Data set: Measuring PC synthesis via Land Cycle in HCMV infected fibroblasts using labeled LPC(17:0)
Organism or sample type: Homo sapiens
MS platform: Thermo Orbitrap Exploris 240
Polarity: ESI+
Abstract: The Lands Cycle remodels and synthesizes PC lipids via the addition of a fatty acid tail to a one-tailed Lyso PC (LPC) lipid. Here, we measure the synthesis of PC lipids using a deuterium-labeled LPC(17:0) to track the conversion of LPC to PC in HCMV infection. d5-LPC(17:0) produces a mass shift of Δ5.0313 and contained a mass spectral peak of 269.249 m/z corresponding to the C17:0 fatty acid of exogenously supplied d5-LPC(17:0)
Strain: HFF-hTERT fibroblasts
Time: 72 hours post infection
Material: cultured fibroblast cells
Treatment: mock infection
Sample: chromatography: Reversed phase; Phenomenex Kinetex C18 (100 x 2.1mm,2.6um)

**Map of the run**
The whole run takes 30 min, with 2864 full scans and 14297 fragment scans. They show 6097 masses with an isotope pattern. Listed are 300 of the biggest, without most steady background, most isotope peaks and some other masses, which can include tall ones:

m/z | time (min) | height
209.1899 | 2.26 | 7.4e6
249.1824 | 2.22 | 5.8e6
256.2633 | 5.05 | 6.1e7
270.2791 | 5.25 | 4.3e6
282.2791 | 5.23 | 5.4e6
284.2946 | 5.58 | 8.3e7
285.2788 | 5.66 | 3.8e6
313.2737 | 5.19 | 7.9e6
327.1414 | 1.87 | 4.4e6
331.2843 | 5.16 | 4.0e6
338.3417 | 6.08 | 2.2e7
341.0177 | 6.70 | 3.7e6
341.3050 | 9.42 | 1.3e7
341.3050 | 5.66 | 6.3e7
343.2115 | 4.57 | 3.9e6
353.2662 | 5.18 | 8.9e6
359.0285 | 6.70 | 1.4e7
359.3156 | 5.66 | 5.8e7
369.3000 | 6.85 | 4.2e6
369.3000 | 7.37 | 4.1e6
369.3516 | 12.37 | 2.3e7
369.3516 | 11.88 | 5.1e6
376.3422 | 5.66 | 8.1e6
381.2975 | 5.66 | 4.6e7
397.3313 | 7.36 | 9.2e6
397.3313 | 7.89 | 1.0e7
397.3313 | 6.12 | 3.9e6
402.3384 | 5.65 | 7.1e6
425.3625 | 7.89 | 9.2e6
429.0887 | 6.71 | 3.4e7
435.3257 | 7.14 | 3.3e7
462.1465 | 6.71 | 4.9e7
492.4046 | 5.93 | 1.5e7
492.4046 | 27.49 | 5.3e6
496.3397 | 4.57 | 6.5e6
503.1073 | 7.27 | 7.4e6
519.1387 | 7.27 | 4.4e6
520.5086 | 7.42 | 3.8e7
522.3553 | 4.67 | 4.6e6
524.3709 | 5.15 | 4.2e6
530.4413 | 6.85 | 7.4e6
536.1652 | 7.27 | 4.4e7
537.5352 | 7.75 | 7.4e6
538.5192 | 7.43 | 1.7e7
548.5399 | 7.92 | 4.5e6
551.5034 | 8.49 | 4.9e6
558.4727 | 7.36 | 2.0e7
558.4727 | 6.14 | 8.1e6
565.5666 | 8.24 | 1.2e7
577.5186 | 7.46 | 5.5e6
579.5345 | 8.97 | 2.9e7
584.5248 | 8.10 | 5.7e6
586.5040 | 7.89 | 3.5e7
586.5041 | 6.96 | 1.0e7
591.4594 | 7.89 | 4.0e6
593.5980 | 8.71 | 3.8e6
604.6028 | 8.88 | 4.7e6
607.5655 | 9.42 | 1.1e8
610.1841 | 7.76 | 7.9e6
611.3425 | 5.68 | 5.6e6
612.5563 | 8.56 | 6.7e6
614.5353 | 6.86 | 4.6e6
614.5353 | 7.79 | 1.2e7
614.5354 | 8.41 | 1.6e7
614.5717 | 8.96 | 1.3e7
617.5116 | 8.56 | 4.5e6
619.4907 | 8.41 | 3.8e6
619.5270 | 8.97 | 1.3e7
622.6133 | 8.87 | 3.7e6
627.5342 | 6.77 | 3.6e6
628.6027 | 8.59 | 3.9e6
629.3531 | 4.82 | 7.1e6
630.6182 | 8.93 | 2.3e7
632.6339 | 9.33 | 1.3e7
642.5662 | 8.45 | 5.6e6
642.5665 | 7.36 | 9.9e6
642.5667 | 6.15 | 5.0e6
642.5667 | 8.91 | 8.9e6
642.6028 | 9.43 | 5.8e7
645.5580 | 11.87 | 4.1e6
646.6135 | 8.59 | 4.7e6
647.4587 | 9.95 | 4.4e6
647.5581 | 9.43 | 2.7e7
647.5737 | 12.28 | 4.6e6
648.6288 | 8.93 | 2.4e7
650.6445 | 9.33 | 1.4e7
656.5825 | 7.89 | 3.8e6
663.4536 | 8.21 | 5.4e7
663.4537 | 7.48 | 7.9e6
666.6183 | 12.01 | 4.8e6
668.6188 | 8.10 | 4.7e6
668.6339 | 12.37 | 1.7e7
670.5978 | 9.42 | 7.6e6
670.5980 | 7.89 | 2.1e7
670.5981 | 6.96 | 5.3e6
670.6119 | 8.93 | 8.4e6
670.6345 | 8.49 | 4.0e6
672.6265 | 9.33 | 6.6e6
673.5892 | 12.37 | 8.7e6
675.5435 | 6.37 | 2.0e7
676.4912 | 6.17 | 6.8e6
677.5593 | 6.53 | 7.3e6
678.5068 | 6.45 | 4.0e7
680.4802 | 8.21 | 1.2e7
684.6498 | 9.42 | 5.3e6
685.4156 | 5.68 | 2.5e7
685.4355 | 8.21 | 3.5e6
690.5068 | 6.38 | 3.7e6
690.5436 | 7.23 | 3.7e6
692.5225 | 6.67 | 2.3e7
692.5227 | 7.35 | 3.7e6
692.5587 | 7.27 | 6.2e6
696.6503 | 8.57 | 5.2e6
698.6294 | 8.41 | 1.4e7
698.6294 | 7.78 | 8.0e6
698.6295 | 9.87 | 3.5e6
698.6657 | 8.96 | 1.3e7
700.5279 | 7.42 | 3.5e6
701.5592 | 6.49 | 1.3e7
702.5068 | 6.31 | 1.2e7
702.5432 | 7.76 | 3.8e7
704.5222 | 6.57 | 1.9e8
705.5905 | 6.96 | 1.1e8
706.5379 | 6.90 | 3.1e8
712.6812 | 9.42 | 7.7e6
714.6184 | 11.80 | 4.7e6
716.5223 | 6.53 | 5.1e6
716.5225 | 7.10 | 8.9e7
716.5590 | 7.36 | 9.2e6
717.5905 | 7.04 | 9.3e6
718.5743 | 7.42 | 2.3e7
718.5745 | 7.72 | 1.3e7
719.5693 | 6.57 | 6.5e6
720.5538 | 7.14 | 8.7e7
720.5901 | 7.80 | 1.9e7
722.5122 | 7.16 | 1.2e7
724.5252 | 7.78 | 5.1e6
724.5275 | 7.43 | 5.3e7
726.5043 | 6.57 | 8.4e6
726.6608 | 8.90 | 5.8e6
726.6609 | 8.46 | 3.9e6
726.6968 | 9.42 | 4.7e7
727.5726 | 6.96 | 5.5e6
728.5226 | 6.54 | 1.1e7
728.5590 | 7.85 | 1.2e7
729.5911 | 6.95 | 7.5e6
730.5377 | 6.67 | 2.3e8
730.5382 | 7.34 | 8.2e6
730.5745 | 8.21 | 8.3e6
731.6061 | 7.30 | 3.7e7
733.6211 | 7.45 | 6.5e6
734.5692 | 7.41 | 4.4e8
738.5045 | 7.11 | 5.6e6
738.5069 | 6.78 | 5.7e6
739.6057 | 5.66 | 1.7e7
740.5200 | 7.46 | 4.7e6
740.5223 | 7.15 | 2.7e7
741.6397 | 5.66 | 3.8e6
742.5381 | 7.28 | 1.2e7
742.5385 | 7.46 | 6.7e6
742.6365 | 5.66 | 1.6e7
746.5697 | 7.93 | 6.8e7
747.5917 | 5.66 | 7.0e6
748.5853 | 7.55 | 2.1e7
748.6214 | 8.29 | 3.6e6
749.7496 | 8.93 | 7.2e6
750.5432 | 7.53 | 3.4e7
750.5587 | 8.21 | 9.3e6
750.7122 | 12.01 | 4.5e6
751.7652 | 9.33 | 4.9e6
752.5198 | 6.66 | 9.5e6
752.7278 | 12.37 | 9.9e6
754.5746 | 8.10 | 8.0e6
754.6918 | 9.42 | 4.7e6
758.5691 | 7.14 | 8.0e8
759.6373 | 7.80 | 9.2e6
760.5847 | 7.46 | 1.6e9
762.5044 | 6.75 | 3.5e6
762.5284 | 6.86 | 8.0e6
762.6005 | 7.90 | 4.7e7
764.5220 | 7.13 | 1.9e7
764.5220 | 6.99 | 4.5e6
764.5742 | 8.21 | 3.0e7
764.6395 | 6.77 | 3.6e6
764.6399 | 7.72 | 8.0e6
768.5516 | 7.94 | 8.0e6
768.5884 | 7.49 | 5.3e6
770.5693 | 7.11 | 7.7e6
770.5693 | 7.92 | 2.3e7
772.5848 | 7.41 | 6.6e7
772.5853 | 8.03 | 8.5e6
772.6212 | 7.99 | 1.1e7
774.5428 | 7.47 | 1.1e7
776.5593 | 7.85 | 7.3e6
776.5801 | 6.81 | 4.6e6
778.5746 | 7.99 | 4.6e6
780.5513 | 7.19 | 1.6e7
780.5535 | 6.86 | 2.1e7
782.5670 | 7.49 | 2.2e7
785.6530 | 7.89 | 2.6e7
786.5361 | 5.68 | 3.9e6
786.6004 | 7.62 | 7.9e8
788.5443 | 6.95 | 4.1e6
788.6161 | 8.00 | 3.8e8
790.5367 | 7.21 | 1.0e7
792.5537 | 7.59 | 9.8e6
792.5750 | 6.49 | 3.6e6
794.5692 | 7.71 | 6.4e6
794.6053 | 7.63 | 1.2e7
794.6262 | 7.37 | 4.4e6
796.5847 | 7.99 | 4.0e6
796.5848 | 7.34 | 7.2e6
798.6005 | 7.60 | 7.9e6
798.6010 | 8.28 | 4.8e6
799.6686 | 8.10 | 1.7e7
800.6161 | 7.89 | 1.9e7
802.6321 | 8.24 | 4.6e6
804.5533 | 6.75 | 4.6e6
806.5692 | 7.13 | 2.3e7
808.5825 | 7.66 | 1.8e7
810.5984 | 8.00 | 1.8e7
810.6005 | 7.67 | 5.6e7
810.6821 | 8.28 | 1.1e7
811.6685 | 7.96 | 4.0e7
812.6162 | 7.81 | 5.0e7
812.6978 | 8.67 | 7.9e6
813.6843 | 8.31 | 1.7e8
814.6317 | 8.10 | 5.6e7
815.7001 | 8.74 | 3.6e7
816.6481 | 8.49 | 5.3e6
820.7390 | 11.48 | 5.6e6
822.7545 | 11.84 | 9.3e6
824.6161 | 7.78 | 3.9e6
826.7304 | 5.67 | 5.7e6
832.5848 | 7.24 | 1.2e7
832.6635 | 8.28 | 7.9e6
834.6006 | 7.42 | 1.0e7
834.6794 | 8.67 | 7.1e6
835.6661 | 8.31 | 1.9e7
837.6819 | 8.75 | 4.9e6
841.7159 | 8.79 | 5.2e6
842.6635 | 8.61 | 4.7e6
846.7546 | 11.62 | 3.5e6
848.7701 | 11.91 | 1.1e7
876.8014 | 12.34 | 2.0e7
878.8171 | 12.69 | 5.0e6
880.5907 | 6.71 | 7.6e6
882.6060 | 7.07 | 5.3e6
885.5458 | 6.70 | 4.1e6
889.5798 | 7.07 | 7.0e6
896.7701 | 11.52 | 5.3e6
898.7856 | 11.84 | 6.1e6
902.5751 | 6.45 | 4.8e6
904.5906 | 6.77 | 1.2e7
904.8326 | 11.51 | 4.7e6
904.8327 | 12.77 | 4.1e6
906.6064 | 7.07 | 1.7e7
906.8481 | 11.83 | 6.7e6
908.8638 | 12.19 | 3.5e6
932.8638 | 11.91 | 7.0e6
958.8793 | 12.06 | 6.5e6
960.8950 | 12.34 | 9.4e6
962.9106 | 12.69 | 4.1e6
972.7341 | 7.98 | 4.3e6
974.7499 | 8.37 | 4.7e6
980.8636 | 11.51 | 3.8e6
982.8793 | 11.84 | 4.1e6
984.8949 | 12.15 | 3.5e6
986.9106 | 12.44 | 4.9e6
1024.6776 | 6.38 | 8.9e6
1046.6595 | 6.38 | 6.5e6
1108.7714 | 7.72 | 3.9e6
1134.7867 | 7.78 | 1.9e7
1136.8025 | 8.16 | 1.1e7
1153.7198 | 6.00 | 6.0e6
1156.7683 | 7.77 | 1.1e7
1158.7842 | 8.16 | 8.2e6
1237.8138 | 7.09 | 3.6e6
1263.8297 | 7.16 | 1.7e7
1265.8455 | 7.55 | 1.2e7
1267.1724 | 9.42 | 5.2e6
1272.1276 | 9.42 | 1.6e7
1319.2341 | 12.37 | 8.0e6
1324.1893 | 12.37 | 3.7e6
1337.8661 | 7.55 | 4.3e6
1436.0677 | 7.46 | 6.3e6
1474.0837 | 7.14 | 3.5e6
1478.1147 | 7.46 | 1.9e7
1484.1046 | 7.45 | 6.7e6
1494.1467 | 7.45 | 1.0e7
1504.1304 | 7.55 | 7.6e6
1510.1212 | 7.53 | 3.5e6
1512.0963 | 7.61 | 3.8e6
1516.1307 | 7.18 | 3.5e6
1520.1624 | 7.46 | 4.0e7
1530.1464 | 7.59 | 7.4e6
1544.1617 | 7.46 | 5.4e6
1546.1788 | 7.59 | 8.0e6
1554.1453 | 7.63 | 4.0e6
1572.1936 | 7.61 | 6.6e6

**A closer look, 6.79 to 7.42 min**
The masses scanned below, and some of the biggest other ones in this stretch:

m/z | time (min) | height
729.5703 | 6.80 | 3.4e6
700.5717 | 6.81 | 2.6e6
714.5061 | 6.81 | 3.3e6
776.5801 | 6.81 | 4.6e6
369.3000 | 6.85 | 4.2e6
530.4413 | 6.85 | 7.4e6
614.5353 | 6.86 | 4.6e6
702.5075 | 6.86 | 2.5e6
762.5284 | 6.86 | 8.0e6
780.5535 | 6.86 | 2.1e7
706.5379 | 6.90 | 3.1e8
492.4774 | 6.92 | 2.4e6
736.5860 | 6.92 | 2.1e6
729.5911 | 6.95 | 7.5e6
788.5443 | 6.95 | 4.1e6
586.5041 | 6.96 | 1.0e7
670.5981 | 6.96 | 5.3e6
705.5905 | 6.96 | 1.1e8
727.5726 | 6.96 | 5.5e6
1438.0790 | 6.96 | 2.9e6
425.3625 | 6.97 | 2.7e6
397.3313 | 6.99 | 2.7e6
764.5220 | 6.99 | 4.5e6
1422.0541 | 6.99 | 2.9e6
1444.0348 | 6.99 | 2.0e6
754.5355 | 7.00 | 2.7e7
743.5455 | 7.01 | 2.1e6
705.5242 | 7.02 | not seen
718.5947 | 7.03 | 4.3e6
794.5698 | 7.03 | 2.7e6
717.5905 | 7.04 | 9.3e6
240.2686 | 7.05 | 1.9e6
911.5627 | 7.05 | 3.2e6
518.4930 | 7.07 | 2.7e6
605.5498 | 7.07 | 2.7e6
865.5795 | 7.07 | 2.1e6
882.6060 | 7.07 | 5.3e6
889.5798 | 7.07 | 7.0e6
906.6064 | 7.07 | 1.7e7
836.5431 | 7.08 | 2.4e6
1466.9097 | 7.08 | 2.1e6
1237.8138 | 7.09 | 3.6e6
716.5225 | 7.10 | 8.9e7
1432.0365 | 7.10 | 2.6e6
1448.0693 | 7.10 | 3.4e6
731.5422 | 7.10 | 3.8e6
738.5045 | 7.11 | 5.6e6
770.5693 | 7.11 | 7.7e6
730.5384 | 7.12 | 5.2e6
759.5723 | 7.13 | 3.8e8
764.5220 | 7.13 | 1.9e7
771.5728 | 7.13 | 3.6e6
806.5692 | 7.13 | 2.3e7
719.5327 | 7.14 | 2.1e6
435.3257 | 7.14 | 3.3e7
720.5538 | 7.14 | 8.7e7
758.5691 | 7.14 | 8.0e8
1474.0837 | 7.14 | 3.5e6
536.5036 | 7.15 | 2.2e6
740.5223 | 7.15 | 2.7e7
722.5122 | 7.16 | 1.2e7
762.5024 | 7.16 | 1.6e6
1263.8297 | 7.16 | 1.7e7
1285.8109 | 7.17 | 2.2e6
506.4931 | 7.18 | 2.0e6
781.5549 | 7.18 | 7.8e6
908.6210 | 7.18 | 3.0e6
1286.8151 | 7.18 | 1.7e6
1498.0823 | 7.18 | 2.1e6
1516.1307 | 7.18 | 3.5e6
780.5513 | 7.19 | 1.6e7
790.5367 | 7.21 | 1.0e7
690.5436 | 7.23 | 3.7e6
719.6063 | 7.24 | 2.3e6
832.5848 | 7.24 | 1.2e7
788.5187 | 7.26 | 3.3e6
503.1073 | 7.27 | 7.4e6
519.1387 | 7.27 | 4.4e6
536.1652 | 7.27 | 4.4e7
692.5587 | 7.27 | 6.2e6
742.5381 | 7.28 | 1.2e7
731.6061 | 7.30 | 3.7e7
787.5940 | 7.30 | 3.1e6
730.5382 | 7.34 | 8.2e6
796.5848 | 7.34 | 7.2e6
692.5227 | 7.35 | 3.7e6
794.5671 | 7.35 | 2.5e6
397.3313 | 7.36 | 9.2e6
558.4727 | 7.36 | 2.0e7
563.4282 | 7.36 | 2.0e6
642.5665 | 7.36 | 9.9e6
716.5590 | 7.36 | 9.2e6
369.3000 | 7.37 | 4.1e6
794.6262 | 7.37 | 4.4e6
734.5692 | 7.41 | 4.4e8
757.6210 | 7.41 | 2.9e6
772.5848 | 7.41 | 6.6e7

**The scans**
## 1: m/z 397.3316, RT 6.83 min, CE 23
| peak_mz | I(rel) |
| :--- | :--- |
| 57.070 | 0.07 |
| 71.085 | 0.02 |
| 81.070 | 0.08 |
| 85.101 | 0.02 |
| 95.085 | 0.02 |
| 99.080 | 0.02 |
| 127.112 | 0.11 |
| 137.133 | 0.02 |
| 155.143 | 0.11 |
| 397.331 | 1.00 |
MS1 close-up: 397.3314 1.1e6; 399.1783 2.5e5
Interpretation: Ion formula C24H45O4+; adduct and structure open. Class: Fatty Acyls. May be an in-source fragment.
Annotated peaks:
57.070 = C4H9+
71.085 = C5H11+
81.070 = C6H9+
85.101 = C6H13+
95.085 = C7H11+
99.080 = C6H11O+
127.112 = C8H15O+
137.133 = C10H17+
155.143 = C10H19O+
397.331 = C24H45O4+ (precursor)

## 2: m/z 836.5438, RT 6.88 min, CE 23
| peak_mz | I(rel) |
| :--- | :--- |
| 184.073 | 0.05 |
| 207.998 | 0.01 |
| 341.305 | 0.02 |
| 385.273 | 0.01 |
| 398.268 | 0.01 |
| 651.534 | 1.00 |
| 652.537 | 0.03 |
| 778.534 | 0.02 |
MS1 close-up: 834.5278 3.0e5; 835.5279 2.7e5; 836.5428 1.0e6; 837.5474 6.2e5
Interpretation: Fragments are those of a phosphatidylserine. Mass fits PS 40:6, C46H78NO10P, as [M+H]+.

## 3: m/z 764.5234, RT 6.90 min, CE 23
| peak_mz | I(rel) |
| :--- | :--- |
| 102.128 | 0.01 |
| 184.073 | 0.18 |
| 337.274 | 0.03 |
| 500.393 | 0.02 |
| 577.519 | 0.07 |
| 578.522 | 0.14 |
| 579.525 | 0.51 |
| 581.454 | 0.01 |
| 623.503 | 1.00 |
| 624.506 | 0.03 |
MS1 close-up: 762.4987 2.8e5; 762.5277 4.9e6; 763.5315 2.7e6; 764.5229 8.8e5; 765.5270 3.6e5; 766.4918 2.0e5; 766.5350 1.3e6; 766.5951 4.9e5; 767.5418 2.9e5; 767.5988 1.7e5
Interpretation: Ion formula C43H75NO8P+; adduct and structure open. Class: Glycerophospholipids.
Annotated peaks:
184.073 = C5H15NO4P+
577.519 = C37H69O4+
623.503 = C41H67O4+

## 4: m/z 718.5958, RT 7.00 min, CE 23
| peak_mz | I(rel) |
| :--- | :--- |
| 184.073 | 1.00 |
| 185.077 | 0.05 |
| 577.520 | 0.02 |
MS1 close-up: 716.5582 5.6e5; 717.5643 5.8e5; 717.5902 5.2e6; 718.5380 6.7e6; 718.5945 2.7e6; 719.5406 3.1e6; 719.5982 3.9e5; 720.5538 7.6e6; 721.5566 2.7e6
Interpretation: [M+H]+ of SM 35:1;O2, C40H81N2O6P. The selected precursor is its M+1 isotope peak. The spectrum may be mixed.

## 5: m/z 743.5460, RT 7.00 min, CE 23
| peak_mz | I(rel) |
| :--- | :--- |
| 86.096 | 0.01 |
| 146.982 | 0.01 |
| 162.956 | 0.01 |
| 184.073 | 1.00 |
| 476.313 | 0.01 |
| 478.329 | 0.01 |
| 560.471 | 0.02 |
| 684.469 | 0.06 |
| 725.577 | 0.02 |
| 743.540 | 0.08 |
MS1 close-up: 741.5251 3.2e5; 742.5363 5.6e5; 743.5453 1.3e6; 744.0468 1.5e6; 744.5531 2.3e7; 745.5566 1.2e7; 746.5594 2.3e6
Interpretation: Likely multiply charged ion. Another ion of the same compound would help confirm this. The spectrum may be mixed.

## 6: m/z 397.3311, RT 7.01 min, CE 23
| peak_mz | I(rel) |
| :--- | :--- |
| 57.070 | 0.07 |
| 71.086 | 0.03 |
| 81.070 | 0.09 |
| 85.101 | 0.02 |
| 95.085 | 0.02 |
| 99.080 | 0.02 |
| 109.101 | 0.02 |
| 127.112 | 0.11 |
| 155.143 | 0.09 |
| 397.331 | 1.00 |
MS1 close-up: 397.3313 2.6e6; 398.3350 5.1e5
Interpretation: Ion formula C24H45O4+; adduct and structure open. Class: Fatty Acyls. May be an in-source fragment.
Annotated peaks:
57.070 = C4H9+
71.086 = C5H11+
81.070 = C6H9+
85.101 = C6H13+
95.085 = C7H11+
99.080 = C6H11O+
109.101 = C8H13+
127.112 = C8H15O+
155.143 = C10H19O+
397.331 = C24H45O4+ (precursor)

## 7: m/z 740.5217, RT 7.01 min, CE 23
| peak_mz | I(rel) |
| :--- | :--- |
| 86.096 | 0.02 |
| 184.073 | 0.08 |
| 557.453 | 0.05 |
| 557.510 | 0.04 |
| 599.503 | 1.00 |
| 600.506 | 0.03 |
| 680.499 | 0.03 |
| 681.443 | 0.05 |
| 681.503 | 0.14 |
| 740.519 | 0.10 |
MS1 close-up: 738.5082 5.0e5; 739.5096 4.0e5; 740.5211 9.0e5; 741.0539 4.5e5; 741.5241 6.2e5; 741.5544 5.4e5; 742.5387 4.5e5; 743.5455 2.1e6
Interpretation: Ion formula C41H75NO8P+; adduct and structure open. Class: Glycerophospholipids.
Annotated peaks:
184.073 = C5H15NO4P+
599.503 = C39H67O4+
740.519 = C41H75NO8P+ (precursor)

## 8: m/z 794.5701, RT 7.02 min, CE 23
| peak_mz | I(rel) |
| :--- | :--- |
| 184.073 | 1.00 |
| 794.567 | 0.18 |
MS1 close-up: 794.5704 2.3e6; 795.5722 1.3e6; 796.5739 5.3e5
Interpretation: C45H81NO8P+; most likely C45H80NO8P as [M+H]+. No structure assigned. Class: Glycerophospholipids. A better scan would help confirm this.
Annotated peaks:
184.073 = C5H15NO4P+
794.567 = C45H81NO8P+ (precursor)

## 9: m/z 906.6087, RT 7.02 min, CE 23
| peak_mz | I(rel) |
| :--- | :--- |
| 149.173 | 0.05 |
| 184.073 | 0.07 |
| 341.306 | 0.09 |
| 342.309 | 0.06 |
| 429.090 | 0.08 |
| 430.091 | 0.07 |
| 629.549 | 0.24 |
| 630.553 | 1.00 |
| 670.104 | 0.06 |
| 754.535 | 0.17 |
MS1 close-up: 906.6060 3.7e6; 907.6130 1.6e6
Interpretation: Best ion formula, uncertain: C47H89NO13P+. Another ion of the same compound would help confirm this.

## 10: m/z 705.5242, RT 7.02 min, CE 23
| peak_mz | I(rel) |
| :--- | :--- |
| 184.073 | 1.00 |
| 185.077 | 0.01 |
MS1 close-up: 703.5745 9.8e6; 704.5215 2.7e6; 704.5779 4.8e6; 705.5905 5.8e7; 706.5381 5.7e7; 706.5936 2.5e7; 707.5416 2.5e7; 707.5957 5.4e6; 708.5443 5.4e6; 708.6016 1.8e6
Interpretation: Probably PC 30:1, C38H74NO8P, as [M+H]+. The selected precursor is its M+1 isotope peak.

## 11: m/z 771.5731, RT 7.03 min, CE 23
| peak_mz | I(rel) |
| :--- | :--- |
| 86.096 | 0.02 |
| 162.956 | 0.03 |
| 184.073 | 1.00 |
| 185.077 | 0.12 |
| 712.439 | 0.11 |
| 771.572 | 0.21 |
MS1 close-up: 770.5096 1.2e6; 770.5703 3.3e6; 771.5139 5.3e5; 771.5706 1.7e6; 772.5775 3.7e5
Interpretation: Best ion formula, uncertain: C43H81NO8P+.

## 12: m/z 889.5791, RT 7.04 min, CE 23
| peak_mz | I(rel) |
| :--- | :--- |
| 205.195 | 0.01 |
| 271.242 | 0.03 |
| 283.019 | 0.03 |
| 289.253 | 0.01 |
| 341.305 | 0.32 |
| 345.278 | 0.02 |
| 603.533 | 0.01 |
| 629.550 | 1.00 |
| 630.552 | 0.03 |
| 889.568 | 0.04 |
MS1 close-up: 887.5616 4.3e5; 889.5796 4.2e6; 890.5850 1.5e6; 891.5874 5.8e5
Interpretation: Elutes with scan 9, and together they fit one molecule, C47H85O13P, as [M+NH4]+ there and [M+H]+ here. Tentatively the lipid PI 38:3 (C47H85O13P, [M+H]+).
Annotated peaks:
341.305 = C21H41O3+
629.550 = C41H73O4+

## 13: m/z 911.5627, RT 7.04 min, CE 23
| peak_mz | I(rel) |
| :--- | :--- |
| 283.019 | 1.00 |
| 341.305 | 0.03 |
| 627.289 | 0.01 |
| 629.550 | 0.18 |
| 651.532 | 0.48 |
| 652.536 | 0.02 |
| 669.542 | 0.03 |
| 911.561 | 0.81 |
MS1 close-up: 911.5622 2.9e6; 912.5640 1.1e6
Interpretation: Comes out with scan 12, and the two masses fit one molecule, C47H85O13P, as [M+H]+ there and [M+Na]+ here. [M+Na]+ of PI 38:3, C47H85O13P.
Annotated peaks:
283.019 = C6H13NaO9P+
629.550 = C41H73O4+
911.561 = C47H85NaO13P+ (precursor)

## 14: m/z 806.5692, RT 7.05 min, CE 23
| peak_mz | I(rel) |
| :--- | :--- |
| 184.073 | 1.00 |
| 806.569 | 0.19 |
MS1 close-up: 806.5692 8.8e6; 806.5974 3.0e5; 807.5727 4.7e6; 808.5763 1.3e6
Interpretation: C46H81NO8P+; most likely C46H80NO8P as [M+H]+. No structure assigned. Class: Glycerophospholipids. A better scan would help confirm this.
Annotated peaks:
184.073 = C5H15NO4P+
806.569 = C46H81NO8P+ (precursor)

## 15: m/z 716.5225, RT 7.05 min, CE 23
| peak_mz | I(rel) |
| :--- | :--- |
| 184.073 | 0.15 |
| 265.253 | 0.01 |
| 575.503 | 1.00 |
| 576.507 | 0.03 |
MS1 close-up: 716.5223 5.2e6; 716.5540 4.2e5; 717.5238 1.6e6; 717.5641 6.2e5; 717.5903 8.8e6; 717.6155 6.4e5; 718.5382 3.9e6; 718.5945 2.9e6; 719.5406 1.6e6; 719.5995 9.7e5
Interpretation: Ion formula C39H75NO8P+; adduct and structure open. Class: Glycerophospholipids.
Annotated peaks:
184.073 = C5H15NO4P+
575.503 = C37H67O4+

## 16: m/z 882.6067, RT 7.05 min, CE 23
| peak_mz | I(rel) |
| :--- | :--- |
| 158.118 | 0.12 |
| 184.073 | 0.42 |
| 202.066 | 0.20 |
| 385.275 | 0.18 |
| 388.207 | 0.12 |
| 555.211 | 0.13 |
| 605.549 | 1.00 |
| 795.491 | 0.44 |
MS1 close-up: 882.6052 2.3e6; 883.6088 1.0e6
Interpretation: Best ion formula, uncertain: C45H89NO13P+. Class: Glycerophospholipids. A better scan would help confirm this.
Annotated peaks:
158.118 = C8H16NO2+
184.073 = C5H15NO4P+
202.066 = C15H8N+
385.275 = C25H37O3+
388.207 = C29H26N+
605.549 = C39H73O4+

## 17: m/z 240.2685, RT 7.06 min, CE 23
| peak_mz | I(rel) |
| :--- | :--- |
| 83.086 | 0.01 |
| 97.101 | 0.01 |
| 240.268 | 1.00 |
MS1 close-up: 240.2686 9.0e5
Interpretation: Ion formula C16H34N+; adduct and structure open.
Annotated peaks:
83.086 = C6H11+
97.101 = C7H13+
240.268 = C16H34N+ (precursor)

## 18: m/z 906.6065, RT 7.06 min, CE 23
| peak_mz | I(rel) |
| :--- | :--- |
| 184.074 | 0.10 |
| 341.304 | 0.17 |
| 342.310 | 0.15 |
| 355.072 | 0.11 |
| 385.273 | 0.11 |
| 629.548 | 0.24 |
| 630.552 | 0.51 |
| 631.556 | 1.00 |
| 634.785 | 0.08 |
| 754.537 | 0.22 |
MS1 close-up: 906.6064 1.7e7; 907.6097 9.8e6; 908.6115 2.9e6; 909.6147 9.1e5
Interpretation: Elutes with scan 13, and together they fit one molecule, C47H85O13P, as [M+Na]+ there and [M+NH4]+ here. Without that clue: Probably PI 36:1, C45H85O13P, as [M+CH3CN+H]+. Another ion of the same compound would help confirm this.
Annotated peaks:
184.074 = C5H15NO4P+
355.072 = C19H16O5P+
385.273 = C25H37O3+
629.548 = C41H73O4+
754.537 = C42H77NO8P+

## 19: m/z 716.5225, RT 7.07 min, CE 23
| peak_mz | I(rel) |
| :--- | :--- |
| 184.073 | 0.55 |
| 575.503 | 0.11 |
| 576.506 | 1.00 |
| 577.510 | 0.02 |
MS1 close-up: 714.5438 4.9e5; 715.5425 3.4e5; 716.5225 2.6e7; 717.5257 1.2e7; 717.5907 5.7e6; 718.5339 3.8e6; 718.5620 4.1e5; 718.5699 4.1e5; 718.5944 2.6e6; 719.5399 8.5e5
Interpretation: Ion formula C39H75NO8P+; adduct and structure open.

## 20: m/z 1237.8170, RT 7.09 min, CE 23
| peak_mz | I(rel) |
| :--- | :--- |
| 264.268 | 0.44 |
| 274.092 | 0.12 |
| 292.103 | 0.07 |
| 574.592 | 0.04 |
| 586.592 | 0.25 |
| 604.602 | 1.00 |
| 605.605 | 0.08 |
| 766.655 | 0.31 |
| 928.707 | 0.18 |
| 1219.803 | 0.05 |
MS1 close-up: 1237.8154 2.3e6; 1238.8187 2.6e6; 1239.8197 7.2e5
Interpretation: C63H117N2O21+; most likely C63H116N2O21 as [M+H]+. No structure assigned. Much of the strong signal is not assigned to this ion.

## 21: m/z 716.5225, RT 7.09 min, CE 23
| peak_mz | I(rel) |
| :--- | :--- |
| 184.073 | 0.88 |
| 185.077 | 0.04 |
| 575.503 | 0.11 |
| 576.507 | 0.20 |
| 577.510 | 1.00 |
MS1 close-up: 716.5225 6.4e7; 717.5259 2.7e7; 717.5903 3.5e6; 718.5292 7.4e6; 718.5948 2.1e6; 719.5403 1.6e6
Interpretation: Ion formula C39H75NO8P+; adduct and structure open. Class: Glycerophospholipids.
Annotated peaks:
184.073 = C5H15NO4P+
575.503 = C37H67O4+

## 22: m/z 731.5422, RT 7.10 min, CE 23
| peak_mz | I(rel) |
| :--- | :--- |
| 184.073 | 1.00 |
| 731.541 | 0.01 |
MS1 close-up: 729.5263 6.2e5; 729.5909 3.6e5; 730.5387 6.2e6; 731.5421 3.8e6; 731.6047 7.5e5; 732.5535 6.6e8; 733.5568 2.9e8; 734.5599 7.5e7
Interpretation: Probably PC 32:2, C40H76NO8P, as [M+H]+. The selected precursor is its M+1 isotope peak.

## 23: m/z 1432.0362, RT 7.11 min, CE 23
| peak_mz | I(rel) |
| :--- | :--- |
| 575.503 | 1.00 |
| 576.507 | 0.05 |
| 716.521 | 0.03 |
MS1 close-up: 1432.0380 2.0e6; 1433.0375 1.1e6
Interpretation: Comes out with scan 15, and together they fit one molecule, C39H74NO8P, as [M+H]+ there and [2M+H]+ here. The ion is then C78H149N2O16P2+.

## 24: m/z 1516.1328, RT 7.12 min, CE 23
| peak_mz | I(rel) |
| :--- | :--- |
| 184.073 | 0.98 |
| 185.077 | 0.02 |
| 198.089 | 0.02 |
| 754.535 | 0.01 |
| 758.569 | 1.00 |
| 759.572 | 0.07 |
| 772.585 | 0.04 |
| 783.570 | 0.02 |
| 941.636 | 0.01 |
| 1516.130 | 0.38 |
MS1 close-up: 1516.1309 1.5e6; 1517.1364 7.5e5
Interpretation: Ion formula C84H161N2O16P2+; adduct and structure open. Another ion of the same compound would help confirm this.

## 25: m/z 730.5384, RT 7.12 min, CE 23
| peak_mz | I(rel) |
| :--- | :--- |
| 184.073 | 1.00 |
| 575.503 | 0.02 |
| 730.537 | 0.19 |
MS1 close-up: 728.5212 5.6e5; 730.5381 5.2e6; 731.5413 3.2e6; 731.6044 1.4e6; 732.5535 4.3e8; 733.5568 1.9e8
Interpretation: C40H77NO8P+; most likely C40H76NO8P as [M+H]+. No structure assigned. Class: Glycerophospholipids.
Annotated peaks:
184.073 = C5H15NO4P+
730.537 = C40H77NO8P+ (precursor)

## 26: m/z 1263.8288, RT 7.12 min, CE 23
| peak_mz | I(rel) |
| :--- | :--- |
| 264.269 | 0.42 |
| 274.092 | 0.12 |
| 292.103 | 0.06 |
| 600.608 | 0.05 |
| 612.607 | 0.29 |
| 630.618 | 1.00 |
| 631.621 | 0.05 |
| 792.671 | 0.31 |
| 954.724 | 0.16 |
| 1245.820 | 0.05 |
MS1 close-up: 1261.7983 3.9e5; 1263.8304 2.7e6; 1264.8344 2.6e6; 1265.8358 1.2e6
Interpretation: Ion formula C65H119N2O21+; adduct and structure open. Much of the strong signal is not assigned to this ion.

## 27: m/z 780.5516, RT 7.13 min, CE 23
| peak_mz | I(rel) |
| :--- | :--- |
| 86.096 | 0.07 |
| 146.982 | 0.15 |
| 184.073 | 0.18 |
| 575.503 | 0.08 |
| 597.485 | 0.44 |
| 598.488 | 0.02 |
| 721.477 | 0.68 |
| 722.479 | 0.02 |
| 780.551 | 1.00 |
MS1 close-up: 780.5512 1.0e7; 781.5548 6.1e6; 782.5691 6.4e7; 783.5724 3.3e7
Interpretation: Ion formula C42H80NNaO8P+; adduct and structure open. Class: Glycerophospholipids.
Annotated peaks:
86.096 = C5H12N+
146.982 = C2H5NaO4P+
575.503 = C37H67O4+
721.477 = C39H71NaO8P+
780.551 = C42H80NNaO8P+ (precursor)

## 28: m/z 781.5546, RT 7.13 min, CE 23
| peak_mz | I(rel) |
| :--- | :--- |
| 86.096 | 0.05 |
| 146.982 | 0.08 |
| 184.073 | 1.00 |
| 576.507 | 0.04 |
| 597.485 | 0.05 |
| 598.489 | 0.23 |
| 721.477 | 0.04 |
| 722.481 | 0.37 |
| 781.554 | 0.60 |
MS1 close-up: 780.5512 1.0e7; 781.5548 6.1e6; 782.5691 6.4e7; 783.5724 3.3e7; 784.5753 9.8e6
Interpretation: [M+H]+ of PC 36:5, C44H78NO8P. The selected precursor is its M+1 isotope peak.

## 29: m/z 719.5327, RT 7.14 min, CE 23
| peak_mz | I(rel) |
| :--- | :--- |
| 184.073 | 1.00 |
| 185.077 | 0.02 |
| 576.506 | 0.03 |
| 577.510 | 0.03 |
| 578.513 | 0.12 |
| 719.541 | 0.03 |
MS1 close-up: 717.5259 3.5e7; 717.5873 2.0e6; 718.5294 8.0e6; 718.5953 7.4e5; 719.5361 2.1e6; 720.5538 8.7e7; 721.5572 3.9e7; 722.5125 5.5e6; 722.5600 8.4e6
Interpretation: Best ion formula, uncertain: C38H76N2O8P+.
Annotated peaks:
184.073 = C5H15NO4P+
578.513 = C36H68NO4+
719.541 = C38H76N2O8P+ (precursor)

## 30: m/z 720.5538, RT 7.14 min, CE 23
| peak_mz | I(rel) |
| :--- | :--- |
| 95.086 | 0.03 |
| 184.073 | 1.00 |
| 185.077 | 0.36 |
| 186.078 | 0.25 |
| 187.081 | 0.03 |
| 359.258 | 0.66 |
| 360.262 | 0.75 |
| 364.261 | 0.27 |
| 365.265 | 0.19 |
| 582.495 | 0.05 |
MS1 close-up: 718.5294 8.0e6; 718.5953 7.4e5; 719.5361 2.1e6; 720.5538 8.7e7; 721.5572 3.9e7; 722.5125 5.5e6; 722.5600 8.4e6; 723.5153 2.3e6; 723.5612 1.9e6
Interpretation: Level 3: PC 31:0 | C39H78NO8P | [M+H]+.
Annotated peaks:
184.073 = C5H15NO4P+
359.258 = C23H35O3+
364.261 = C18H39NO4P+

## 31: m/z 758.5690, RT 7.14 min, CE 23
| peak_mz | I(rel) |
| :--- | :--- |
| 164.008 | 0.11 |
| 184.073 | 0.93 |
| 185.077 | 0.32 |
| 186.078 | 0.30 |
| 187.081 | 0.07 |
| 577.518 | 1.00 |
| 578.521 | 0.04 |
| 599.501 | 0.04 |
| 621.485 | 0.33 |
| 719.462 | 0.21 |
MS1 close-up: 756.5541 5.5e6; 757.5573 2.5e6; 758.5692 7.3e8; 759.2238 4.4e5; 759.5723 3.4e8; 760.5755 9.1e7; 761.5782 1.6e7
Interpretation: Lipid: PC 34:2 (C42H80NO8P, [M+H]+).
Annotated peaks:
184.073 = C5H15NO4P+
577.518 = C37H69O4+
621.485 = C34H70O7P+

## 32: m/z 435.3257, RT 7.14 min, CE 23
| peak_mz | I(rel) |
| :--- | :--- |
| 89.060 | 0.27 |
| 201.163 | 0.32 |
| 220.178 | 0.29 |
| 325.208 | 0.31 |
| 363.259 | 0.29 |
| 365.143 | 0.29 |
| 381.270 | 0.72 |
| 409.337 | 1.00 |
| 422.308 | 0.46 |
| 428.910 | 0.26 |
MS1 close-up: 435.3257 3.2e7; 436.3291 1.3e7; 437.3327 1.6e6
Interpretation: Best ion formula, uncertain: C30H43O2+. A better scan would help confirm this. Much of the strong signal is not assigned to this ion.

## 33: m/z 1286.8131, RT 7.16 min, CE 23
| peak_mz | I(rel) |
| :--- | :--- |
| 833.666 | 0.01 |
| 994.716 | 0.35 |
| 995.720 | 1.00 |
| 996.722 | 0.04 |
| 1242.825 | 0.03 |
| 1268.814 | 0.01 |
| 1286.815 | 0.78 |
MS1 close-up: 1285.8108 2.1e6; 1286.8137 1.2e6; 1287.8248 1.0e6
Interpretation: Tentatively CCCCCCC=CCCCCCCCCCC(=O)NC(COC1OC(CO)C(OC2OC(CO)C(O)C(OC3(C(=O)O)CC(O)C(NC(C)=O)C(C(O)C(O)CO)O3)C2O)C(O)C1O)C(O)C=CCCCCCCCCCCCCCCCCCCC or a related isomer (C65H118N2O21, [M+Na]+). Class: Sphingolipids. The selected precursor is its M+1 isotope peak.

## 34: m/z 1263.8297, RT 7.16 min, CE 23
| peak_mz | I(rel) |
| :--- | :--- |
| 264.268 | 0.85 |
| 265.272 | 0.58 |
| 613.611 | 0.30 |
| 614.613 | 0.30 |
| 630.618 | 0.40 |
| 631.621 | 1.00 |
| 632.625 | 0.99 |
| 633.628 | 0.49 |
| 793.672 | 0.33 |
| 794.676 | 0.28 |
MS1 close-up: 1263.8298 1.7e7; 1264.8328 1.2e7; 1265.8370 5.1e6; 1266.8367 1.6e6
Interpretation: Ion formula C65H119N2O21+; adduct and structure open. Much of the strong signal is not assigned to this ion.

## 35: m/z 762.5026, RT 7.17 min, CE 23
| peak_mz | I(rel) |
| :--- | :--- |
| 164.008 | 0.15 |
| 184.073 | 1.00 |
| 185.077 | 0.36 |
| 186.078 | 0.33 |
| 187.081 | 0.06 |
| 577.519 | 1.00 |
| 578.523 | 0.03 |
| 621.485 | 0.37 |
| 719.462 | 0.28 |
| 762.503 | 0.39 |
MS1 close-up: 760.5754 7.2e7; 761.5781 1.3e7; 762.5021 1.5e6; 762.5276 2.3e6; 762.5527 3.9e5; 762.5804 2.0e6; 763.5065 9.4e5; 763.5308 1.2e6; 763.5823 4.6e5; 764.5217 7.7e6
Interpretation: Best ion formula, uncertain: C41H74NNaO8P+. Class: Glycerophospholipids. The spectrum may be mixed.
Annotated peaks:
164.008 = C2H8NNaO4P+
577.519 = C37H69O4+
621.485 = C39H66NaO4+
719.462 = C39H69NaO8P+
762.503 = C41H74NNaO8P+ (precursor)

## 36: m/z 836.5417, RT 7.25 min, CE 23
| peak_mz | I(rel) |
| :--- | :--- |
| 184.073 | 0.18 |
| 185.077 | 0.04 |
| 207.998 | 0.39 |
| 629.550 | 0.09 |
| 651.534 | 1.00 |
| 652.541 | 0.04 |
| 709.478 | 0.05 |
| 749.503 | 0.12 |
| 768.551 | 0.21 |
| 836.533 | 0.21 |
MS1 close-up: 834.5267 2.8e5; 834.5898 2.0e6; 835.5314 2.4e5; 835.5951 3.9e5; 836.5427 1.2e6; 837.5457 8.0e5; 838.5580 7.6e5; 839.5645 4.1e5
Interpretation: [M+H]+ of PS 40:6, C46H78NO10P (rule-based lipid annotation).
Annotated peaks:
629.550 = C41H73O4+
651.534 = C43H71O4+

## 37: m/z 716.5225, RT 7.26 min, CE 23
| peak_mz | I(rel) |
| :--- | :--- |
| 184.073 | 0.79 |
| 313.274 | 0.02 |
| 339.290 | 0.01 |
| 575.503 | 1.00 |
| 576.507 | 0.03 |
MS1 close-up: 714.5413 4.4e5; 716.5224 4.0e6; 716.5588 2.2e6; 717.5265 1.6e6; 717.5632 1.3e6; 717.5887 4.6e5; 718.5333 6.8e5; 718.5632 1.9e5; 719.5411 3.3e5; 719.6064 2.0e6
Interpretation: Ion formula C39H75NO8P+; adduct and structure open. Class: Glycerophospholipids.
Annotated peaks:
184.073 = C5H15NO4P+
575.503 = C37H67O4+

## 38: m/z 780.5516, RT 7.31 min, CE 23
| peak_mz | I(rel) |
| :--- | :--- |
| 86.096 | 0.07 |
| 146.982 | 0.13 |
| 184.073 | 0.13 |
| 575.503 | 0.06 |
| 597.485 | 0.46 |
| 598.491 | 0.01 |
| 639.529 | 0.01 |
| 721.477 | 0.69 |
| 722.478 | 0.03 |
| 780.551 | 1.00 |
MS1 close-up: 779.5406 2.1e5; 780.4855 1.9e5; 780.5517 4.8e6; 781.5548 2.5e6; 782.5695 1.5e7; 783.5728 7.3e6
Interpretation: C42H80NNaO8P+; most likely C42H80NO8P as [M+Na]+. No structure assigned. Class: Glycerophospholipids.
Annotated peaks:
86.096 = C5H12N+
146.982 = C2H5NaO4P+
575.503 = C37H67O4+
721.477 = C39H71NaO8P+
780.551 = C42H80NNaO8P+ (precursor)

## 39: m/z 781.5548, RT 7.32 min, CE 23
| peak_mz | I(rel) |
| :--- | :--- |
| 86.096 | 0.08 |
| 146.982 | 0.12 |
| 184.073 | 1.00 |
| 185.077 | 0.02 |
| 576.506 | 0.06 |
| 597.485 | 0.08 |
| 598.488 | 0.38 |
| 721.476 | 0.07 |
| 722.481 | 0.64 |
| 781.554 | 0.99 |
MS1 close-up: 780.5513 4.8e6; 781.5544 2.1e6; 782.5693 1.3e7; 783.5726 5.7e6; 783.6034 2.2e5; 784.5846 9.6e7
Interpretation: Best ion formula, uncertain: C44H79NO8P+. The selected precursor is its M+1 isotope peak.

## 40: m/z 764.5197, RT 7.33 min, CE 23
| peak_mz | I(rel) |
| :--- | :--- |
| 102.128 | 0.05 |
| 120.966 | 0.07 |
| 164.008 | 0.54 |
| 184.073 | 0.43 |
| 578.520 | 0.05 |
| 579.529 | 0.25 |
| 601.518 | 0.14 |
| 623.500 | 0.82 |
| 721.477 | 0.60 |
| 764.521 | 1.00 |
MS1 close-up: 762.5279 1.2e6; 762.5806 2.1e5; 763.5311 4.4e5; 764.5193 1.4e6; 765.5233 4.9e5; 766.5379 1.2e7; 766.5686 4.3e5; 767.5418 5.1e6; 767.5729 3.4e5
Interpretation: Ion formula C41H76NNaO8P+; adduct and structure open. Class: Glycerophospholipids.
Annotated peaks:
102.128 = C6H16N+
164.008 = C2H8NNaO4P+
623.500 = C39H68NaO4+
721.477 = C39H71NaO8P+
764.521 = C41H76NNaO8P+ (precursor)

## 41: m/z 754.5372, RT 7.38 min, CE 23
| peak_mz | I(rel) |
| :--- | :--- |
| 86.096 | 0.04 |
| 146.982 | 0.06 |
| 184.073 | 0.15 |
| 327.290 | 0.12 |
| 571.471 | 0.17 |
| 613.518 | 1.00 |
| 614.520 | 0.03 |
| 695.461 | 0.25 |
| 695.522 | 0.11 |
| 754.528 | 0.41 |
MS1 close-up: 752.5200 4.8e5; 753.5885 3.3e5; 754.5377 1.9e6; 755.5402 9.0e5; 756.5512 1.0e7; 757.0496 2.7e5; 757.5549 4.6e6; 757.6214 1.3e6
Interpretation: Ion formula C42H77NO8P+; adduct and structure open. Class: Glycerophospholipids.
Annotated peaks:
184.073 = C5H15NO4P+
327.290 = C20H39O3+
571.471 = C37H63O4+
613.518 = C40H69O4+

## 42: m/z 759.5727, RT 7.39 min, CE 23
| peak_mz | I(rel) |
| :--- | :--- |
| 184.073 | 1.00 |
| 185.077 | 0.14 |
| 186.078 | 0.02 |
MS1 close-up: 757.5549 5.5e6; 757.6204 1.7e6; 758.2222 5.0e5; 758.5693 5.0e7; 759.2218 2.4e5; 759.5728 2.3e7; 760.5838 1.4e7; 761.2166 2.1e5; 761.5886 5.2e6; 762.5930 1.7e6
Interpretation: [M+H]+ of PC 34:2, C42H80NO8P. The selected precursor is its M+1 isotope peak.

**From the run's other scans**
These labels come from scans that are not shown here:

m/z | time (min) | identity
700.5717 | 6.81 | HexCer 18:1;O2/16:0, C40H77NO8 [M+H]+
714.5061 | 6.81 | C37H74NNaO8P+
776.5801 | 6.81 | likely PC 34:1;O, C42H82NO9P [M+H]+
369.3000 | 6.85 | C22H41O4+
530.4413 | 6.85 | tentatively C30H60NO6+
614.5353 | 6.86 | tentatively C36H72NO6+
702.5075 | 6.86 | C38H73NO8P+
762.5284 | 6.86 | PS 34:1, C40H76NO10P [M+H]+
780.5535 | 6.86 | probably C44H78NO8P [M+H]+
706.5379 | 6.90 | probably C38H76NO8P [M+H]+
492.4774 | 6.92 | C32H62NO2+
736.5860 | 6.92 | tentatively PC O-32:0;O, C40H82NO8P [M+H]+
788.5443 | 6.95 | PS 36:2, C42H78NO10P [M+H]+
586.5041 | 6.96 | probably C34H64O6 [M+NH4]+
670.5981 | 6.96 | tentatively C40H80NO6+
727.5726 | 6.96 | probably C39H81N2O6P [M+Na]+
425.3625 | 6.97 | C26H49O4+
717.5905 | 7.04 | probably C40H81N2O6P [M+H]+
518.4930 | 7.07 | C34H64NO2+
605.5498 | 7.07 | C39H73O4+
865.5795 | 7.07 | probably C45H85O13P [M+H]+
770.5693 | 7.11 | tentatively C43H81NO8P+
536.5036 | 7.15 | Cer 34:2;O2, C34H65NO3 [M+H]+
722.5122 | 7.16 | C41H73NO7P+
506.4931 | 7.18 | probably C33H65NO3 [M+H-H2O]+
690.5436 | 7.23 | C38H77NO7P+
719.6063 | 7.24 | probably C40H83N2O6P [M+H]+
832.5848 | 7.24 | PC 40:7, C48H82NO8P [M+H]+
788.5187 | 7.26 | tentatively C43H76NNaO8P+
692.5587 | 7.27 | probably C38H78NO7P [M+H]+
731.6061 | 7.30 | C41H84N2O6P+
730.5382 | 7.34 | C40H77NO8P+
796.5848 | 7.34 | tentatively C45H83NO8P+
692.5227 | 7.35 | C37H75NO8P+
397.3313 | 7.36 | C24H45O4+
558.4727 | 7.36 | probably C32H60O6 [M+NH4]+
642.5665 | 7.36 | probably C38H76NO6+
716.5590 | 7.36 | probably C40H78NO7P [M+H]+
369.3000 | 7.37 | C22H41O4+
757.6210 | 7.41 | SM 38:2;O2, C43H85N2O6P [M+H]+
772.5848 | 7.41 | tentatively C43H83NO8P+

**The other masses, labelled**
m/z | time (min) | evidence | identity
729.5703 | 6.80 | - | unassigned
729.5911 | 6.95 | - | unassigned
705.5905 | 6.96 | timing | probably [M+H]+ of the molecule that gives 727.5726 (C39H81N2O6P)
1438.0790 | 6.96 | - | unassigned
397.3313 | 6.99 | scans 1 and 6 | C24H45O4+
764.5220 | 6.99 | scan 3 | C43H75NO8P+
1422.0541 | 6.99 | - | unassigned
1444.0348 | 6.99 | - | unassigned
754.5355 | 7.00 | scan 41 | C42H77NO8P+
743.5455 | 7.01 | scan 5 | probably a multiply charged ion
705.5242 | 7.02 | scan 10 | perhaps an isotope peak of C38H75NO8P+ (not in the survey scan, so doubtful)
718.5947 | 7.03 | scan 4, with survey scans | probably an isotope peak of 717.5905
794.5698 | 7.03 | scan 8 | probably C45H80NO8P [M+H]+
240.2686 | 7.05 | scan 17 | C16H34N+
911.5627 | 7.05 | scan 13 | PI 38:3, C47H85O13P [M+Na]+
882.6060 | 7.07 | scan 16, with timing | probably [M+NH4]+ of the molecule that gives 865.5795 (C45H85O13P)
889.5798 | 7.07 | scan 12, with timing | probably [M+H]+ of the molecule that gives 911.5627 (PI 38:3)
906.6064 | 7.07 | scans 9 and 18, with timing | likely PI 36:1, C45H85O13P [M+CH3CN+H]+, though it may just be [M+NH4]+ of the molecule that gives 911.5627 (PI 38:3)
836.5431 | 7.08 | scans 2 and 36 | PS 40:6, C46H78NO10P [M+H]+
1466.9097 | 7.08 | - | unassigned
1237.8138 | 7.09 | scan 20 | probably C63H116N2O21 [M+H]+ (the spectrum may be mixed)
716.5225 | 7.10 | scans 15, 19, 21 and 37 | C39H75NO8P+, which with 738.5045 and 1432.0365 fits [M+H]+ of C39H74NO8P
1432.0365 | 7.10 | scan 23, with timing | probably [2M+H]+ of the molecule that gives 716.5225 (C39H74NO8P)
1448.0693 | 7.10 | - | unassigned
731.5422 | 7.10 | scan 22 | perhaps an isotope peak of C40H77NO8P+
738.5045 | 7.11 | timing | probably [M+Na]+ of the molecule that gives 716.5225 (C39H74NO8P)
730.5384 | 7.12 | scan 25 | probably C40H76NO8P [M+H]+
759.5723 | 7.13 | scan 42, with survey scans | probably an isotope peak of 758.5691
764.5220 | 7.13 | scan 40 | C41H76NNaO8P+
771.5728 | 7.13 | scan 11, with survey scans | probably an isotope peak of 770.5693
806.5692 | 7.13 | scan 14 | probably C46H80NO8P [M+H]+
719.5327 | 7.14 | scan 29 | tentatively C38H76N2O8P+
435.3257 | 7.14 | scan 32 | tentatively C30H43O2+ (the spectrum may be mixed)
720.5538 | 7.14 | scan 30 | PC 31:0, C39H78NO8P [M+H]+
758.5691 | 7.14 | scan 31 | PC 34:2, C42H80NO8P [M+H]+
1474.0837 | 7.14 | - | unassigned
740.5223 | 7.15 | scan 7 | C41H75NO8P+
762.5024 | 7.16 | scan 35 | tentatively C41H74NNaO8P+ (the spectrum may be mixed)
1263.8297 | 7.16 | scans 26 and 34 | probably C65H119N2O21+ (the spectrum may be mixed)
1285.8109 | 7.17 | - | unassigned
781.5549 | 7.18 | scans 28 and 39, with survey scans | probably an isotope peak of 780.5513
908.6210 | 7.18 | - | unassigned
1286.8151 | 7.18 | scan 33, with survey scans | probably an isotope peak of 1285.8109
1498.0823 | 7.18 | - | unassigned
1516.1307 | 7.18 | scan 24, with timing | probably [2M+H]+ of the molecule that gives 758.5691 (PC 34:2)
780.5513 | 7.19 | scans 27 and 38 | probably C42H80NO8P [M+Na]+
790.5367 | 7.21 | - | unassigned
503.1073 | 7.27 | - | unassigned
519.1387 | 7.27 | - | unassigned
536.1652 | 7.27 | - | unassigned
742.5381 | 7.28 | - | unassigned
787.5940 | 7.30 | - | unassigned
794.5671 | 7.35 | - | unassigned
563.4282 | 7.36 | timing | probably [M+Na]+ of the molecule that gives 558.4727 (C32H60O6)
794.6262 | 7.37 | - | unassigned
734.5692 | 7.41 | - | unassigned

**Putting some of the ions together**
- At 6.96 min, 2 masses probably come from one molecule, C39H81N2O6P: 727.5726 [M+Na]+ and 705.5905 [M+H]+.
- At 7.05 min, 2 masses probably come from one molecule, PI 38:3 (C47H85O13P): 911.5627 [M+Na]+ and 889.5798 [M+H]+.
- At 7.07 min, 2 masses probably come from one molecule, C45H85O13P: 865.5795 [M+H]+ and 882.6060 [M+NH4]+.
- At 7.10 min, 3 masses probably come from one molecule, C39H74NO8P: 716.5225 [M+H]+, 738.5045 [M+Na]+ and 1432.0365 [2M+H]+.
- At 7.14 min, 2 masses probably come from one molecule, PC 34:2 (C42H80NO8P): 758.5691 [M+H]+ and 1516.1307 [2M+H]+.
- At 7.36 min, 2 masses probably come from one molecule, C32H60O6: 558.4727 [M+NH4]+ and 563.4282 [M+Na]+.